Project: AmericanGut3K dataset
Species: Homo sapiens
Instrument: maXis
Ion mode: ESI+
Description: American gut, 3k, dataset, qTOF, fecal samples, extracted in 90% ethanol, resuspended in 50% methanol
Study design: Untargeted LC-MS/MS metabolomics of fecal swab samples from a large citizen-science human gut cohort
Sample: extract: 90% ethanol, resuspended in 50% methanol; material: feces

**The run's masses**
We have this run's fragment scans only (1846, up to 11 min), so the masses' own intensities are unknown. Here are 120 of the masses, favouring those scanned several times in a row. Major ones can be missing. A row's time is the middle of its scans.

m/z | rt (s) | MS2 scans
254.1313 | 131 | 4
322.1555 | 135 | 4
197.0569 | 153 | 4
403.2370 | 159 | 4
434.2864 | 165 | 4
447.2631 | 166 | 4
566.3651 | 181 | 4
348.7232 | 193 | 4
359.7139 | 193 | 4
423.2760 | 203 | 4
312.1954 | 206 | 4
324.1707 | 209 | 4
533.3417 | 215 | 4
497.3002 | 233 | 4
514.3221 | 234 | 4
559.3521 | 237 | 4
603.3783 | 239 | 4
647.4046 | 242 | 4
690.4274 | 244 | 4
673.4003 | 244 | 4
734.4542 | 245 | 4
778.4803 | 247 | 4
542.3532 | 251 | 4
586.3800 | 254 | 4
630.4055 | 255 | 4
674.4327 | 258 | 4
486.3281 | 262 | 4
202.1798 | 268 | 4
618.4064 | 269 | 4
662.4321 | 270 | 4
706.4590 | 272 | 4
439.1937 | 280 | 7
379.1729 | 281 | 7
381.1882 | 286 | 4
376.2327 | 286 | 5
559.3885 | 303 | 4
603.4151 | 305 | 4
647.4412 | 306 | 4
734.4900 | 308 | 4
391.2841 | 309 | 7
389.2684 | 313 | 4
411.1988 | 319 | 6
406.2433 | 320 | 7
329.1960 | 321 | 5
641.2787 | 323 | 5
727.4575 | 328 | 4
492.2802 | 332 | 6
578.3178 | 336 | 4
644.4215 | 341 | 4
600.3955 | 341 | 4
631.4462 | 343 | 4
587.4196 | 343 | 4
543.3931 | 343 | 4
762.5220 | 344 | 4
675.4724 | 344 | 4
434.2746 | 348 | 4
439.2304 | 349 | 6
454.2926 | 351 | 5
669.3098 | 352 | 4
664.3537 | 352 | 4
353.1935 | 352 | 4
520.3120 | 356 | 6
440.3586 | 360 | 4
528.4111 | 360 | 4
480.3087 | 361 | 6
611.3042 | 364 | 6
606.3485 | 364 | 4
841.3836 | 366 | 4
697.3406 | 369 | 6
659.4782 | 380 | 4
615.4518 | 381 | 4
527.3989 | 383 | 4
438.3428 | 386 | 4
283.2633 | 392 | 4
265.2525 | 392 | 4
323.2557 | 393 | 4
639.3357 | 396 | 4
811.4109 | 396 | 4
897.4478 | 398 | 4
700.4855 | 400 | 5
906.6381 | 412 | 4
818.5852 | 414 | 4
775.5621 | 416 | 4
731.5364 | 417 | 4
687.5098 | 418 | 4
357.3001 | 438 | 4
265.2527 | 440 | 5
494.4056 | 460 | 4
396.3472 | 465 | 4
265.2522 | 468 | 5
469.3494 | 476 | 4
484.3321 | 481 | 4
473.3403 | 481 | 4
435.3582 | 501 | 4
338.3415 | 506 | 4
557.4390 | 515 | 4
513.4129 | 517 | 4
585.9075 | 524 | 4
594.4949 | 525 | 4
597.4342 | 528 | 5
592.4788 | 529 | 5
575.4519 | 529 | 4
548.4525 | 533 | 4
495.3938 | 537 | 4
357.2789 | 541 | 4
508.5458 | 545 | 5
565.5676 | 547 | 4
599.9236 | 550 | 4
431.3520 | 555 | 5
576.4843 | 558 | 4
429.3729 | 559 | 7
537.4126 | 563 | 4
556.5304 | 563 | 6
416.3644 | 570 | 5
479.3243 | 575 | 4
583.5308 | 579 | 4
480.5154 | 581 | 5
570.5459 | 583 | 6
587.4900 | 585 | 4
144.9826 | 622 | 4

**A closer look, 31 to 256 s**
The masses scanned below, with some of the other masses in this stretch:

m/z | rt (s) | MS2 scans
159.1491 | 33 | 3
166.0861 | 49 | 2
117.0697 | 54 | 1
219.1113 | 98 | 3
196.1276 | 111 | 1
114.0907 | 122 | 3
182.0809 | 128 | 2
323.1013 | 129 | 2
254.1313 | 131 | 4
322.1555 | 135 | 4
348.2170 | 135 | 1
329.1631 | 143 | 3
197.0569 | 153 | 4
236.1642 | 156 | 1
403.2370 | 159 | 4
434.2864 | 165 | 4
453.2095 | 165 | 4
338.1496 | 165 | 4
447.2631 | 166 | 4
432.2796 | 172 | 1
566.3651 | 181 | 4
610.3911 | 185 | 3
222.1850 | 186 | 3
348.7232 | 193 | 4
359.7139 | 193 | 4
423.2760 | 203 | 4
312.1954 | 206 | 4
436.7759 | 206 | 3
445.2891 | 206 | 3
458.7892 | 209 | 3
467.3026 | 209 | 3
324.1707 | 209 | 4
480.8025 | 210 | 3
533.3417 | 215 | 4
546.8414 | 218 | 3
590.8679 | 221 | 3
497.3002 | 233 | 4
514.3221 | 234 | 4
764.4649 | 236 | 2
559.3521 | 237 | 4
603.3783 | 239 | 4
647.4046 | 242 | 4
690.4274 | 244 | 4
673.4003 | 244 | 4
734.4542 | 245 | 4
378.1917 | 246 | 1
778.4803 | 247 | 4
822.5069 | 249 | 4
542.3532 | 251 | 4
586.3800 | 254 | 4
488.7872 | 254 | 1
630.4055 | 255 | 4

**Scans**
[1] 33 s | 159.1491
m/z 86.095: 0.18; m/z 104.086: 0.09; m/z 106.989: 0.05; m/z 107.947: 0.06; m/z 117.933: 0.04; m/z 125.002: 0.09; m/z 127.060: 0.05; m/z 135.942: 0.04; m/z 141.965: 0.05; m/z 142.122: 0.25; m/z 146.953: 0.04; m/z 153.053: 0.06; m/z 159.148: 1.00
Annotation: Ion C8H19N2O+, likely [M+H]+ of C8H18N2O; structure open.

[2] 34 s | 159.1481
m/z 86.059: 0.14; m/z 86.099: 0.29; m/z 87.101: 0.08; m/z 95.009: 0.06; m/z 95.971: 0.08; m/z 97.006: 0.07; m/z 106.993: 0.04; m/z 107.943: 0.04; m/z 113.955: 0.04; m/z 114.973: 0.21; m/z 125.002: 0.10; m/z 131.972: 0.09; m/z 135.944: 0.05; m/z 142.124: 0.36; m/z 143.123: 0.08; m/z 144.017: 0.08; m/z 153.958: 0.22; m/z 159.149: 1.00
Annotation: Ion formula C8H19N2O+; adduct and structure open. A better scan would help confirm this.

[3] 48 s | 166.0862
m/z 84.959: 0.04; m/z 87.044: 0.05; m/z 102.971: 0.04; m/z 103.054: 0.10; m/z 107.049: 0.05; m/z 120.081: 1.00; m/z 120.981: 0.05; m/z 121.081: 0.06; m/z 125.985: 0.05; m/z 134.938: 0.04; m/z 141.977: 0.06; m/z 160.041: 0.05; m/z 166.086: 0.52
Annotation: Ion C9H12NO2+, likely [M+H]+ of C9H11NO2; structure open. A better scan would help confirm this.
Candidates for C9H11NO2 [M+H]+, with the chance of each: Phenylalanine, NC(Cc1ccccc1)C(=O)O: 13% | something else: 87%
Assigned peaks: 87.044: C4H7O2+ (loss of C5H5N) | 103.054: C8H7+ (loss of CH5NO2) | 107.049: C7H7O+ (loss of C2H5NO) | 120.081: C8H10N+ (loss of CH2O2) | 166.086: C9H12NO2+ precursor

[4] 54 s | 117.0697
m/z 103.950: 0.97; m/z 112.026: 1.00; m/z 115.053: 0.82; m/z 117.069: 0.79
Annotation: Ion formula probably C9H9+. A better scan would help confirm this.

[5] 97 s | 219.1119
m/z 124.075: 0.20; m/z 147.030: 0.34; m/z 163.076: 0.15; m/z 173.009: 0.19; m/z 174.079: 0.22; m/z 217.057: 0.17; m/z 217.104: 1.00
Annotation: Ion formula probably C12H15N2O2+. A better scan would help confirm this.

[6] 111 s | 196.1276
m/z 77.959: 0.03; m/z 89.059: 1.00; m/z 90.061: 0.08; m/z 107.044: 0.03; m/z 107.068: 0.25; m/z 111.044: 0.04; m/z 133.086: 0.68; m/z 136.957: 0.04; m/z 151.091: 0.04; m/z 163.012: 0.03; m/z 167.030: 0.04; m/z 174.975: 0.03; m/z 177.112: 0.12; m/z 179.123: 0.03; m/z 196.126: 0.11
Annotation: Fragments with one fitting formula: 89.059 C4H9O2+. Often a marker: 89.059 (polyethylene glycol unit); isomers are possible. Formula: undetermined. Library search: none.

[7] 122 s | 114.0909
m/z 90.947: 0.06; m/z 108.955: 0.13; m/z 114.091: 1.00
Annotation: Ion formula C6H12NO+; adduct and structure open. A better scan would help confirm this.

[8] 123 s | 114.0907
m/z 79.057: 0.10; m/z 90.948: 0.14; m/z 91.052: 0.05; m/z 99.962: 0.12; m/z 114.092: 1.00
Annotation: Ion formula C6H12NO+; adduct and structure open. A better scan would help confirm this.

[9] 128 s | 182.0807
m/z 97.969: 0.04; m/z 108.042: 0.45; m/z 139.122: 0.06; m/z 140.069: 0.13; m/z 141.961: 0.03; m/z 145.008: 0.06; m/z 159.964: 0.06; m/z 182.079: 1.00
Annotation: Neutral losses: C2H2O to 140.069. Formula: undetermined. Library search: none.

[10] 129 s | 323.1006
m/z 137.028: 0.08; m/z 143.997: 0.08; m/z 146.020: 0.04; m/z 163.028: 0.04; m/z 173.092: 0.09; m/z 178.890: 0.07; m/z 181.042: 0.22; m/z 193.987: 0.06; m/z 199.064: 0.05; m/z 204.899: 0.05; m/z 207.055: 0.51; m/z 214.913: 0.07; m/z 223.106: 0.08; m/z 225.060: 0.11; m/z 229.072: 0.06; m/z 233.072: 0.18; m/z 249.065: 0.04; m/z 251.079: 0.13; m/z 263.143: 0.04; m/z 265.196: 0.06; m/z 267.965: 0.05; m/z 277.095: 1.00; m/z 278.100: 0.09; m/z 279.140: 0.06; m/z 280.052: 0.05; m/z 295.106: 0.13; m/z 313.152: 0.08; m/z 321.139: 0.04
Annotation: Ion formula probably C18H15N2O4+. A better scan would help confirm this.

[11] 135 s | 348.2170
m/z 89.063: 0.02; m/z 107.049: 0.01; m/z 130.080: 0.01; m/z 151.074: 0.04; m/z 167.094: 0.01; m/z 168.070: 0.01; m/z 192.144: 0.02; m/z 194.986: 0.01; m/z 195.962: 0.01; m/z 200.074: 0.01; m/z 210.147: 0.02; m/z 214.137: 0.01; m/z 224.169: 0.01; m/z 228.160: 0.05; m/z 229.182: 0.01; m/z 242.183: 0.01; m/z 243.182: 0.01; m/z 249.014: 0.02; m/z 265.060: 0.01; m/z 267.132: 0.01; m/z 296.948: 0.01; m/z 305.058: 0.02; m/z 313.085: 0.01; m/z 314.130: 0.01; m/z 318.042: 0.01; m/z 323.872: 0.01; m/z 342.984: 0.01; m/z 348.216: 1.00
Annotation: Ion C20H30NO4+, likely [M+H]+ of C20H29NO4; structure open.

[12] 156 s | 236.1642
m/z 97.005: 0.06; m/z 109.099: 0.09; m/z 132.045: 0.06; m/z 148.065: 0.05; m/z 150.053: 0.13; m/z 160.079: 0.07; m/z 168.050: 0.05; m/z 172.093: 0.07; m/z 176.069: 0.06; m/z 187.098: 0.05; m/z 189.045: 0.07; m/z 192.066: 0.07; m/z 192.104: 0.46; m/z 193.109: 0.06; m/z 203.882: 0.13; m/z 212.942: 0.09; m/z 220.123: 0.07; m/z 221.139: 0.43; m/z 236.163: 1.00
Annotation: Ion C14H22NO2+, likely [M+H]+ of C14H21NO2; structure open.

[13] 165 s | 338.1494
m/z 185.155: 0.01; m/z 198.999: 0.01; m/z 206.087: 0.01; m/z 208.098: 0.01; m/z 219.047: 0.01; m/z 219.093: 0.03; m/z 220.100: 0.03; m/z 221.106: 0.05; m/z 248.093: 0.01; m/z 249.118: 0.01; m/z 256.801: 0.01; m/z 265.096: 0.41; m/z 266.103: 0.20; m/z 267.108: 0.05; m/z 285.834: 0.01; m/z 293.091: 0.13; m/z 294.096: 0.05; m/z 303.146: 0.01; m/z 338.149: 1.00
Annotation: Tentative: Zolpidem carboxylic acid (C19H19N3O3, [M+H]+), Cc1ccc2nc(-c3ccc(C(=O)O)cc3)c(CC(=O)N(C)C)n2c1, or a close isomer. Compound class: Organoheterocyclic compounds / Azoles.
Assigned peaks: 221.106: C15H13N2+ | 265.096: C16H13N2O2+ (loss of C3H7NO) | 266.103: C16H14N2O2+• | 293.091: C17H13N2O3+ (loss of C2H7N) | 338.149: C19H20N3O3+ precursor

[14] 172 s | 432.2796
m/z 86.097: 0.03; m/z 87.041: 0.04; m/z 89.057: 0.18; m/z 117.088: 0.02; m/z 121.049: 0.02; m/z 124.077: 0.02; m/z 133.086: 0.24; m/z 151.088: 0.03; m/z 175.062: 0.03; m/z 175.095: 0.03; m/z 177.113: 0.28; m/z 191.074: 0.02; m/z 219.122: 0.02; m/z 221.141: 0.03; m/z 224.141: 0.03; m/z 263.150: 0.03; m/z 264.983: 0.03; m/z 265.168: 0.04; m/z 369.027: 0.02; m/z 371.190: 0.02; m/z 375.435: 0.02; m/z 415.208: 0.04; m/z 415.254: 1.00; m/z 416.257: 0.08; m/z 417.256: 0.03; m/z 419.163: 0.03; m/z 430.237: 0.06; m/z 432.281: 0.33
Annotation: Ion formula C18H42NO10+; adduct and structure open. Likely class: Organooxygen compounds.
Assigned peaks: 133.086: C6H13O3+ | 415.254: C18H39O10+ (loss of NH3) | 432.281: C18H42NO10+ precursor

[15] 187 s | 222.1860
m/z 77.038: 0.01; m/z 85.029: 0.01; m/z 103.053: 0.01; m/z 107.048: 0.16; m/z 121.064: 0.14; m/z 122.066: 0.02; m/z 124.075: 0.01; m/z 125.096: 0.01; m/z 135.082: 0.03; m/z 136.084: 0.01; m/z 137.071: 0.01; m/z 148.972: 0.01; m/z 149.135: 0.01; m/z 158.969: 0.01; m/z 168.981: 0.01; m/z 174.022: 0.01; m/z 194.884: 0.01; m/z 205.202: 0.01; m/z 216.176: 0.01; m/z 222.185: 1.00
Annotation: Candidate ion formulas, none certain: C14H24NO+, score 0.56. The first would be C14H23NO as [M+H]+. Assuming C14H24NO+: assigned ions: 121.064 C8H9O+, 107.048 C7H7O+, 77.038 C6H5+. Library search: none.

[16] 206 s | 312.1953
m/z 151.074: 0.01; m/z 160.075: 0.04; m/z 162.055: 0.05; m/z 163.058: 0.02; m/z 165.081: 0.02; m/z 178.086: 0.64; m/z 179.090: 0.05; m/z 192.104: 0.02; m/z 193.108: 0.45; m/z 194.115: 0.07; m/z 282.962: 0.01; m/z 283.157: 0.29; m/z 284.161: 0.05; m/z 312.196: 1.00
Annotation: Ion C20H26NO2+, likely [M+H]+ of C20H25NO2; structure open.
Assigned peaks: 160.075: C10H10NO+ | 162.055: C9H8NO2+ | 178.086: C10H12NO2+ | 193.108: C11H15NO2+• | 283.157: C18H21NO2+• | 312.196: C20H26NO2+ precursor

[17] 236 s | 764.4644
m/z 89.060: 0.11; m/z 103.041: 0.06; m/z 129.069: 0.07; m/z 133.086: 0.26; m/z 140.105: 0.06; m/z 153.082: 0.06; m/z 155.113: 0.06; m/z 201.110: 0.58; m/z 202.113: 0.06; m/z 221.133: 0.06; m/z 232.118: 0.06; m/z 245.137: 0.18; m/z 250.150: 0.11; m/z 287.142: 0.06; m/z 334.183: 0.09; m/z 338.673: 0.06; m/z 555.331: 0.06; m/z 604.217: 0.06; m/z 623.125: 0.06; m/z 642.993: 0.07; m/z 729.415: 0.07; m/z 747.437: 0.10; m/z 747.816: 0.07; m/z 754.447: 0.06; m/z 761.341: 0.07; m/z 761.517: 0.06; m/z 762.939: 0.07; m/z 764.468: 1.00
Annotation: Neutral losses: NH3 to 747.437. Fragments with one fitting formula: 133.086 C6H13O3+, 129.069 C10H9+, 89.060 C4H9O2+. Often a marker: 133.086 (polyethylene glycol unit), 89.060 (polyethylene glycol unit); isomers are possible. Formula: undetermined. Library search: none.

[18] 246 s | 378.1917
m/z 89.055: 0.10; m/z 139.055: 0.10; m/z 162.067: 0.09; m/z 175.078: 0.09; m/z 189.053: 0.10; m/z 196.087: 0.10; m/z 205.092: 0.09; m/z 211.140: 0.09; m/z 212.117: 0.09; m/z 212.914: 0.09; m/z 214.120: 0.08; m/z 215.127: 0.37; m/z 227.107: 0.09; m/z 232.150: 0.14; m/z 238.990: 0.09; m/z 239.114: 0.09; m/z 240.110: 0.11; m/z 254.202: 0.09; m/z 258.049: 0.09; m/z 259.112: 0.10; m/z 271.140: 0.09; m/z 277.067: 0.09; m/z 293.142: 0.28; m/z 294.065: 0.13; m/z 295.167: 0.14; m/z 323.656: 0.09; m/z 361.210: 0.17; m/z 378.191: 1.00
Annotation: Formula: undetermined. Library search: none.

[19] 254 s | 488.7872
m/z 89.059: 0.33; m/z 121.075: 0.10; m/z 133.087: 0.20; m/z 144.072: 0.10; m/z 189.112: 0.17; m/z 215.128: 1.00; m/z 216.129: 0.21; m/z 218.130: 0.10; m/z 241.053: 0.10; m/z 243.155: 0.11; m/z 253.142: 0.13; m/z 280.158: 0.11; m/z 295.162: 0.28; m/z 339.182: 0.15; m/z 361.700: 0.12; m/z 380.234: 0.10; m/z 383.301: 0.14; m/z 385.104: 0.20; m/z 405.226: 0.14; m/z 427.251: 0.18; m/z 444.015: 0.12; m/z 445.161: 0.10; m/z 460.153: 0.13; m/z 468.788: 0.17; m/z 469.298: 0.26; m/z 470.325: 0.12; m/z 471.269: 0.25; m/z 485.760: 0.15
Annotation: Fragments with one fitting formula: 121.075 C7H9N2+, 89.059 C4H9O2+. Often a marker: 89.059 (polyethylene glycol unit); isomers are possible. Formula: undetermined. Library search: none.

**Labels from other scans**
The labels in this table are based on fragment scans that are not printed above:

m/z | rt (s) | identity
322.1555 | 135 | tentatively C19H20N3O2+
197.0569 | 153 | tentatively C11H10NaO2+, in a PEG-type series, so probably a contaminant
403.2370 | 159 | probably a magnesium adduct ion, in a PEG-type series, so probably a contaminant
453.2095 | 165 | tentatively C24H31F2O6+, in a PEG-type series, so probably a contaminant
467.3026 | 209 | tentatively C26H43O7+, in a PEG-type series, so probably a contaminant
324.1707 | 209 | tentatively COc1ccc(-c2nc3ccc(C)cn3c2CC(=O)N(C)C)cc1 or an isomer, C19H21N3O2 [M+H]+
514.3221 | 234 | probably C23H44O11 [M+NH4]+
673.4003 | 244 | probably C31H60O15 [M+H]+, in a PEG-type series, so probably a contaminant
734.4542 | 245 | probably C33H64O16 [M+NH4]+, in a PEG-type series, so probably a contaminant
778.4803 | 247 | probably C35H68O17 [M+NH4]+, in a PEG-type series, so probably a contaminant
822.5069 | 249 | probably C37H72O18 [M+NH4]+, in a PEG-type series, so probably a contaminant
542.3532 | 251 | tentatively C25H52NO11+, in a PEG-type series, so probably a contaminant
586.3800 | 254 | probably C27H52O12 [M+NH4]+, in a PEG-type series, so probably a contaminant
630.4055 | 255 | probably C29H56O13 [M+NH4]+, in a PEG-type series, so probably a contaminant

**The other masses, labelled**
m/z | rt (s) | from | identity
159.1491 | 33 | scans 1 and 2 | probably C8H18N2O [M+H]+
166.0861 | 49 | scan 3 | probably C9H11NO2 [M+H]+
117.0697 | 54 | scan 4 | tentatively C9H9+
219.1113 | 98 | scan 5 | tentatively C12H15N2O2+
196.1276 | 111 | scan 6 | unknown
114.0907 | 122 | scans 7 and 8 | probably C6H12NO+
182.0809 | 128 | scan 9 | unknown
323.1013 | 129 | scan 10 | tentatively C18H15N2O4+
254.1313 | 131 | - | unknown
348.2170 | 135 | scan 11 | probably C20H29NO4 [M+H]+
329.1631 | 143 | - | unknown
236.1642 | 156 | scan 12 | probably C14H21NO2 [M+H]+
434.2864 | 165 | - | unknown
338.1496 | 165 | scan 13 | tentatively Zolpidem carboxylic acid or an isomer, C19H19N3O3 [M+H]+
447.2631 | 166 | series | likely a PEG-type polymer or detergent, in a series with steps of C2H4O
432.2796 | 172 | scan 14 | C18H42NO10+
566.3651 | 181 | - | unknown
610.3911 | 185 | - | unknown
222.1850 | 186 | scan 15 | unknown
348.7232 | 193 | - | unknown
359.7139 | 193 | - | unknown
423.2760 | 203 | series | likely a PEG-type polymer or detergent, in a series with steps of C2H4O
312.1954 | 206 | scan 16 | probably C20H25NO2 [M+H]+
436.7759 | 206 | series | likely a PEG-type polymer or detergent, in a series with steps of C2H4O
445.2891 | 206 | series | likely a PEG-type polymer or detergent, in a series with steps of C2H4O
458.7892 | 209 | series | likely a PEG-type polymer or detergent, in a series with steps of C2H4O
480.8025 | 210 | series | likely a PEG-type polymer or detergent, in a series with steps of C2H4O
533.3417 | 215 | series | likely a PEG-type polymer or detergent, in a series with steps of C2H4O
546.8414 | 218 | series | likely a PEG-type polymer or detergent, in a series with steps of C2H4O
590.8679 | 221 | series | likely a PEG-type polymer or detergent, in a series with steps of C2H4O
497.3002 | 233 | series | likely a PEG-type polymer or detergent, in a series with steps of C2H4O
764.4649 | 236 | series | likely a PEG-type polymer or detergent, in a series with steps of C2H4O
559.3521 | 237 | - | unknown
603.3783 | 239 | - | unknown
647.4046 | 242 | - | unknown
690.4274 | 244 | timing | probably [M+NH4]+ of the molecule that gives 673.4003 (C31H60O15), in a PEG-type series, so probably a contaminant
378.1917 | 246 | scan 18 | unknown
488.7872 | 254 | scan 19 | unknown

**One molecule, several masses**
- At 244 s, 2 masses probably come from one molecule, C31H60O15, in a PEG-type series, so probably a contaminant: 673.4003 [M+H]+ and 690.4274 [M+NH4]+.